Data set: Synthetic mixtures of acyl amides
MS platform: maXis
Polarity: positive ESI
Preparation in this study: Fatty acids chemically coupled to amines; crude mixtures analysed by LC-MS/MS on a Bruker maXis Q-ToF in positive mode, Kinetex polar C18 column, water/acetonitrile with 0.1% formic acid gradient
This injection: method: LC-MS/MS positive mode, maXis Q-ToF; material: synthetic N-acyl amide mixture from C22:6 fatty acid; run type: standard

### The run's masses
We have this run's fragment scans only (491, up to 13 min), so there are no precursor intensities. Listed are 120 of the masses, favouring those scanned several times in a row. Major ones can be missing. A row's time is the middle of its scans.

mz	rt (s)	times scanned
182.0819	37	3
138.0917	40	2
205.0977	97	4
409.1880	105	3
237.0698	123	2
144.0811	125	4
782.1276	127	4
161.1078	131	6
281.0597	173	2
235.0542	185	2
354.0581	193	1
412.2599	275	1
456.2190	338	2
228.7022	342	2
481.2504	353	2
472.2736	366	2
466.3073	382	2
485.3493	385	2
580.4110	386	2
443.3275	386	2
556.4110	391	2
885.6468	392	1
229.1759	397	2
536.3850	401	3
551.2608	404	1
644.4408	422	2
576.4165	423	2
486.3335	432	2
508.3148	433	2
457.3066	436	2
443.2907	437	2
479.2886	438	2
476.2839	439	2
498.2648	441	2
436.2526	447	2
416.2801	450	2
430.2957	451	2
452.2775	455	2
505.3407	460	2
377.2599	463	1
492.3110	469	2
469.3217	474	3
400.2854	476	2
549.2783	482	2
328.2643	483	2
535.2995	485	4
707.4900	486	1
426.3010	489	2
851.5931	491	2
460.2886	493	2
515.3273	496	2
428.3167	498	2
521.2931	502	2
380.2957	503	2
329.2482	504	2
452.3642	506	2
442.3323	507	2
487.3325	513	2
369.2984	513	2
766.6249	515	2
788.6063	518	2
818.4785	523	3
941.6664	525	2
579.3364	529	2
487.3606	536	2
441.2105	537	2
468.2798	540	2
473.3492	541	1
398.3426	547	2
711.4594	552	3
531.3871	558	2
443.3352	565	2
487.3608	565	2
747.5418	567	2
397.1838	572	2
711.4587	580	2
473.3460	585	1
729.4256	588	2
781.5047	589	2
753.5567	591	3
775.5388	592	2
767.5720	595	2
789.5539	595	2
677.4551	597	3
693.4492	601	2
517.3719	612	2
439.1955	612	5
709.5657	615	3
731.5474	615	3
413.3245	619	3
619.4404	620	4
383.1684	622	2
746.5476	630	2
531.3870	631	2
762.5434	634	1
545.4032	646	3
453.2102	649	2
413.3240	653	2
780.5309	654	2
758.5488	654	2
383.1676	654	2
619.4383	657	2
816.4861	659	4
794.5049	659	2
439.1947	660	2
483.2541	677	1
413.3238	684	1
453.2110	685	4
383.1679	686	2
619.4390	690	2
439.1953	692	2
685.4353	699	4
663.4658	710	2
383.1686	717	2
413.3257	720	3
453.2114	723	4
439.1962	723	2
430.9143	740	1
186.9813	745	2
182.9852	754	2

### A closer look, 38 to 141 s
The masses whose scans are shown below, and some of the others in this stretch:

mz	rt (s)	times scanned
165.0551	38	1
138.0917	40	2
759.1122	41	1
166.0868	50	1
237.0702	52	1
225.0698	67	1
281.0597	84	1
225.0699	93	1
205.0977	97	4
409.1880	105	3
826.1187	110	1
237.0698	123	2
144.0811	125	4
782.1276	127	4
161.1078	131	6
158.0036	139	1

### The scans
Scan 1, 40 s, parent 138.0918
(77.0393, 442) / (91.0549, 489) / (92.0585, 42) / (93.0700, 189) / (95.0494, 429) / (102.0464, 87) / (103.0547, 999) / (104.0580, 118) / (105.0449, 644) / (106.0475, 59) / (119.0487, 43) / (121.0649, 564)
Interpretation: The ion is C8H12NO+. Class: Benzene and substituted derivatives.
Peak formulas, by exact mass:
- 77.0393 = C6H5+ (loss of C2H7NO)
- 91.0549 = C7H7+ (loss of CH5NO)
- 93.0700 = C7H9+ (loss of CH3NO)
- 95.0494 = C6H7O+ (loss of C2H5N)
- 103.0547 = C8H7+ (loss of H2O + NH3)
- 121.0649 = C8H9O+ (loss of NH3)

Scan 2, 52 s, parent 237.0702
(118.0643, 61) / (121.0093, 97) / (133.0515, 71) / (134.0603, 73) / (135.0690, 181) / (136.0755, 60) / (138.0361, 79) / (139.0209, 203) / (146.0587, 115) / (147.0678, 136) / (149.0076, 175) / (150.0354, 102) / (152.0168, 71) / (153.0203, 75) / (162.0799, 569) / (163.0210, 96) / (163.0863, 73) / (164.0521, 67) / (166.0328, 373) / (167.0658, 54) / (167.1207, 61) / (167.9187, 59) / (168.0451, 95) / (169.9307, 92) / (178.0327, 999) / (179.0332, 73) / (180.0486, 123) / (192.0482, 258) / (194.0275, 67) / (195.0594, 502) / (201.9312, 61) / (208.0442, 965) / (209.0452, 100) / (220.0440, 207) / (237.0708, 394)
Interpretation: Likely formula C11H12N2O2S ([M+H]+, ion C11H13N2O2S+).
Peak formulas, by exact mass:
- 134.0603 = C8H8NO+
- 135.0690 = C8H9NO+•
- 136.0755 = C8H10NO+
- 139.0209 = C7H7OS+ (loss of C4H6N2O)
- 147.0678 = C9H9NO+•
- 152.0168 = C7H6NOS+ (loss of C4H7NO)
- 162.0799 = C9H10N2O+•
- 163.0210 = C9H7OS+ (loss of C2H6N2O)
- 163.0863 = C9H11N2O+ (loss of C2H2OS)
- 164.0521 = C9H10NS+ (loss of C2H3NO2)
- 166.0328 = C8H8NOS+ (loss of C3H5NO)
- 168.0451 = C11H6NO+
- 178.0327 = C9H8NOS+ (loss of C2H5NO)
- 180.0486 = C9H10NOS+ (loss of C2H3NO)
- 192.0482 = C10H10NOS+ (loss of CH3NO)
- 194.0275 = C9H8NO2S+ (loss of C2H5N)
- 195.0594 = C9H11N2OS+ (loss of C2H2O)
- 237.0708 = C11H13N2O2S+ precursor

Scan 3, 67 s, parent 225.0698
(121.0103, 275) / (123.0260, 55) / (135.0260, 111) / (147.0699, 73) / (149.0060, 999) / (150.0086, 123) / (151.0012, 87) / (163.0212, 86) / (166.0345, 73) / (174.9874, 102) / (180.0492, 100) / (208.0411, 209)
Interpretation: Ion formula probably C10H13N2O2S+. This ion alone may not settle the call.
Peak formulas, by exact mass:
- 121.0103 = C7H5S+
- 135.0260 = C8H7S+ (loss of C2H6N2O2)
- 149.0060 = C8H5OS+ (loss of C2H8N2O)
- 163.0212 = C9H7OS+ (loss of CH6N2O)

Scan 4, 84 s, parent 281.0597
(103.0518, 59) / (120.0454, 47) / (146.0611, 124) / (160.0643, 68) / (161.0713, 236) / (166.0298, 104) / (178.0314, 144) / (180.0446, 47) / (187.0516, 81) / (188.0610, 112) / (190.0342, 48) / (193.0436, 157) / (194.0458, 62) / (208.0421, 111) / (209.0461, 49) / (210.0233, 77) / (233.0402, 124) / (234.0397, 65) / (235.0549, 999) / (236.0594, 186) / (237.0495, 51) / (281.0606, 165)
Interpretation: Formula candidates: C12H13N2O4S+ 0.79. Top candidate: [M+H]+ of C12H12N2O4S. Assuming C12H13N2O4S+: peaks explained: 235.0549 C11H11N2O2S+, 208.0421 C10H10NO2S+, 193.0436 C9H9N2OS+, 178.0314 C9H8NOS+, 161.0713 C9H9N2O+, 146.0611 C9H8NO+, 120.0454 C7H6NO+. Mass differences fit CH2O2 to 235.0549.

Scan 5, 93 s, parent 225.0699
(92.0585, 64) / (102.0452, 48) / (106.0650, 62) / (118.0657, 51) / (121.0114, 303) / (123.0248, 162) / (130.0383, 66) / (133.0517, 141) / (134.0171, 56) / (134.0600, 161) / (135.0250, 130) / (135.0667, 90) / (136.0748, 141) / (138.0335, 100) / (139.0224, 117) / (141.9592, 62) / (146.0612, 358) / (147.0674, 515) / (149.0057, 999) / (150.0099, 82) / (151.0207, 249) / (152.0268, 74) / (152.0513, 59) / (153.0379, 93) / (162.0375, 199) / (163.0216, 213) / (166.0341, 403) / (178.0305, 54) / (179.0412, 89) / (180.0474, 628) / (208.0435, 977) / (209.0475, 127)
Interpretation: Likely formula C10H12N2O2S ([M+H]+, ion C10H13N2O2S+).
Peak formulas, by exact mass:
- 106.0650 = C7H8N+
- 118.0657 = C8H8N+
- 121.0114 = C7H5S+
- 133.0517 = C8H7NO+•
- 134.0600 = C8H8NO+ (loss of C2H5NOS)
- 139.0224 = C7H7OS+ (loss of C3H6N2O)
- 146.0612 = C9H8NO+ (loss of CH5NOS)
- 147.0674 = C9H9NO+•
- 149.0057 = C8H5OS+ (loss of C2H8N2O)
- 151.0207 = C8H7OS+ (loss of C2H6N2O)
- 153.0379 = C8H9OS+ (loss of C2H4N2O)
- 162.0375 = C9H8NS+ (loss of CH5NO2)
- 163.0216 = C9H7OS+ (loss of CH6N2O)
- 180.0474 = C9H10NOS+ (loss of CH3NO)
- 208.0435 = C10H10NO2S+ (loss of NH3)
Candidates for C10H12N2O2S [M+H]+, with the chance of each:
- NCCc1cc(O)c2c(c1)SCC(=O)N2 (in silico) (0.06)
- NCCc1cc(O)c2c(c1)SC(=O)CN2 (in silico) (0.04)
- NCCc1ccc(O)c2c1SC(C=O)N2 (0.03)
- NCCc1ccc(O)c2c1SCC(=O)N2 (in silico) (0.03)
- not listed (0.84)

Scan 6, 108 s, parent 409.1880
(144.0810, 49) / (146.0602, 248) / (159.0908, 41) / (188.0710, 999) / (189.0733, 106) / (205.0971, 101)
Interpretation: The ion is C22H25N4O4+. Class: Indoles and derivatives.
Peak formulas, by exact mass:
- 144.0810 = C10H10N+
- 146.0602 = C9H8NO+
- 188.0710 = C11H10NO2+
- 205.0971 = C11H13N2O2+

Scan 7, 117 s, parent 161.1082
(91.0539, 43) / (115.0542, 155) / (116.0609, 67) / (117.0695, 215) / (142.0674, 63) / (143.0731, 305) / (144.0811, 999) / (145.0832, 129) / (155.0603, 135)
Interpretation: Likely Tryptamine, NCCc1c[nH]c2ccccc12 (C10H12N2, [M+H]+). Class: Indoles and derivatives.
Peak formulas, by exact mass:
- 91.0539 = C7H7+ (loss of C3H6N2)
- 115.0542 = C9H7+ (loss of CH6N2)
- 117.0695 = C9H9+ (loss of CH4N2)
- 143.0731 = C10H9N+•
- 144.0811 = C10H10N+ (loss of NH3)
Candidates for C10H12N2 [M+H]+, with the chance of each:
- Tryptamine, NCCc1c[nH]c2ccccc12 (0.83)
- not listed (0.17)

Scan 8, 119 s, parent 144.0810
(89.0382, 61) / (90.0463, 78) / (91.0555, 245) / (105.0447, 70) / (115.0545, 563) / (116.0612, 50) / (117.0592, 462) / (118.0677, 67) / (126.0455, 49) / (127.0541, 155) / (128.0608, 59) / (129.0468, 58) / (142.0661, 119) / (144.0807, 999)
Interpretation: The ion is C10H10N+.

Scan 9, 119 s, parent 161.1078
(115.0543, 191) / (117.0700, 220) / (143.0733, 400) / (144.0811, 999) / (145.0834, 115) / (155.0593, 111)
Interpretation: Likely Tryptamine, NCCc1c[nH]c2ccccc12 (C10H12N2, [M+H]+). Class: Indoles and derivatives.
Peak formulas, by exact mass:
- 115.0543 = C9H7+ (loss of CH6N2)
- 117.0700 = C9H9+ (loss of CH4N2)
- 143.0733 = C10H9N+•
- 144.0811 = C10H10N+ (loss of NH3)
Candidates for C10H12N2 [M+H]+, with the chance of each:
- Tryptamine, NCCc1c[nH]c2ccccc12 (0.83)
- not listed (0.17)

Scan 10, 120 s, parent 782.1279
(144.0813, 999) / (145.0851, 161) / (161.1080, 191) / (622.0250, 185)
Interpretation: By mass alone: 161.1080 C10H13N2+, 144.0813 C10H10N+.

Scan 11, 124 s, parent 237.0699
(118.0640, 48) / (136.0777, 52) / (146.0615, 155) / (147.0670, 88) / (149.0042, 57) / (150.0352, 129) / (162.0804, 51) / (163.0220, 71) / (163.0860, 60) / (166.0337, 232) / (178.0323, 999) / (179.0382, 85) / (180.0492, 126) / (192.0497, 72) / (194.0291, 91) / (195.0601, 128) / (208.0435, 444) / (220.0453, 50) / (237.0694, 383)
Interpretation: Ion formula probably C11H13N2O2S+. The call may need more than this one scan.
Peak formulas, by exact mass:
- 163.0220 = C9H7OS+ (loss of C2H6N2O)
- 163.0860 = C9H11N2O+ (loss of C2H2OS)
- 178.0323 = C9H8NOS+ (loss of C2H5NO)
- 208.0435 = C10H10NO2S+ (loss of CH3N)
- 237.0694 = C11H13N2O2S+ precursor

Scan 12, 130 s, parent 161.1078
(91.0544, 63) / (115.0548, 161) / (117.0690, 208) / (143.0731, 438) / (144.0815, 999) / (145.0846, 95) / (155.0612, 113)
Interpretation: Likely Tryptamine, NCCc1c[nH]c2ccccc12 (C10H12N2, [M+H]+). Class: Indoles and derivatives.
Peak formulas, by exact mass:
- 91.0544 = C7H7+ (loss of C3H6N2)
- 115.0548 = C9H7+ (loss of CH6N2)
- 143.0731 = C10H9N+•
- 144.0815 = C10H10N+ (loss of NH3)
Candidates for C10H12N2 [M+H]+, with the chance of each:
- Tryptamine, NCCc1c[nH]c2ccccc12 (0.83)
- not listed (0.17)

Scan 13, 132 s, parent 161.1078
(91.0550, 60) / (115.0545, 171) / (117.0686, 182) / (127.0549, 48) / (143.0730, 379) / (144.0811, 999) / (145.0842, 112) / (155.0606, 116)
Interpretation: Likely Tryptamine, NCCc1c[nH]c2ccccc12 (C10H12N2, [M+H]+). Class: Indoles and derivatives.
Peak formulas, by exact mass:
- 91.0550 = C7H7+ (loss of C3H6N2)
- 115.0545 = C9H7+ (loss of CH6N2)
- 143.0730 = C10H9N+•
- 144.0811 = C10H10N+ (loss of NH3)
Candidates for C10H12N2 [M+H]+, with the chance of each:
- Tryptamine, NCCc1c[nH]c2ccccc12 (0.83)
- not listed (0.17)

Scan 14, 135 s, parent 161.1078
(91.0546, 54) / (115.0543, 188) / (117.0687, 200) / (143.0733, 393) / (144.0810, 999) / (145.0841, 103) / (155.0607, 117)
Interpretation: Likely Tryptamine, NCCc1c[nH]c2ccccc12 (C10H12N2, [M+H]+). Class: Indoles and derivatives.
Peak formulas, by exact mass:
- 91.0546 = C7H7+ (loss of C3H6N2)
- 115.0543 = C9H7+ (loss of CH6N2)
- 143.0733 = C10H9N+•
- 144.0810 = C10H10N+ (loss of NH3)
Candidates for C10H12N2 [M+H]+, with the chance of each:
- Tryptamine, NCCc1c[nH]c2ccccc12 (0.83)
- not listed (0.17)

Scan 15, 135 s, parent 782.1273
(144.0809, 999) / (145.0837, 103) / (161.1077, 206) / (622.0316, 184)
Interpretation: By mass alone: 161.1077 C10H13N2+, 144.0809 C10H10N+.

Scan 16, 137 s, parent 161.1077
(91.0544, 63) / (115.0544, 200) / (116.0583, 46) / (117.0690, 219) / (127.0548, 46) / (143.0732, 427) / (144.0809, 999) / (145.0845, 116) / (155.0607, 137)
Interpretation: Likely Tryptamine, NCCc1c[nH]c2ccccc12 (C10H12N2, [M+H]+). Class: Indoles and derivatives.
Peak formulas, by exact mass:
- 91.0544 = C7H7+ (loss of C3H6N2)
- 115.0544 = C9H7+ (loss of CH6N2)
- 143.0732 = C10H9N+•
- 144.0809 = C10H10N+ (loss of NH3)
Candidates for C10H12N2 [M+H]+, with the chance of each:
- Tryptamine, NCCc1c[nH]c2ccccc12 (0.83)
- not listed (0.17)

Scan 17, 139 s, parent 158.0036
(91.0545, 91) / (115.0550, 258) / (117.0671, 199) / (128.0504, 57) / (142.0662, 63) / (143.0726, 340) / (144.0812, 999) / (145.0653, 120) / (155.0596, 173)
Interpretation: No annotation.

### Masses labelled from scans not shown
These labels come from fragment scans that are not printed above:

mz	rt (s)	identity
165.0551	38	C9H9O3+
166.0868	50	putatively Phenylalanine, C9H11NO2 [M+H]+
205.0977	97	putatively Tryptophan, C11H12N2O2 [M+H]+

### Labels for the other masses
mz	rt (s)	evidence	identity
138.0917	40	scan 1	C8H12NO+
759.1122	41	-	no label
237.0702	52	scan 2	probably C11H12N2O2S [M+H]+
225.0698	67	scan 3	tentatively C10H13N2O2S+
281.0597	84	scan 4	no label
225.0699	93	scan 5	probably C10H12N2O2S [M+H]+
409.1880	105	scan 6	C22H25N4O4+
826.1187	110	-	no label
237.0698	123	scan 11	tentatively C11H13N2O2S+
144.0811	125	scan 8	probably C10H10N+
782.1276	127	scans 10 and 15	no label
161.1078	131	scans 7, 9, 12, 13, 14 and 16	likely Tryptamine, C10H12N2 [M+H]+
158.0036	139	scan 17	no label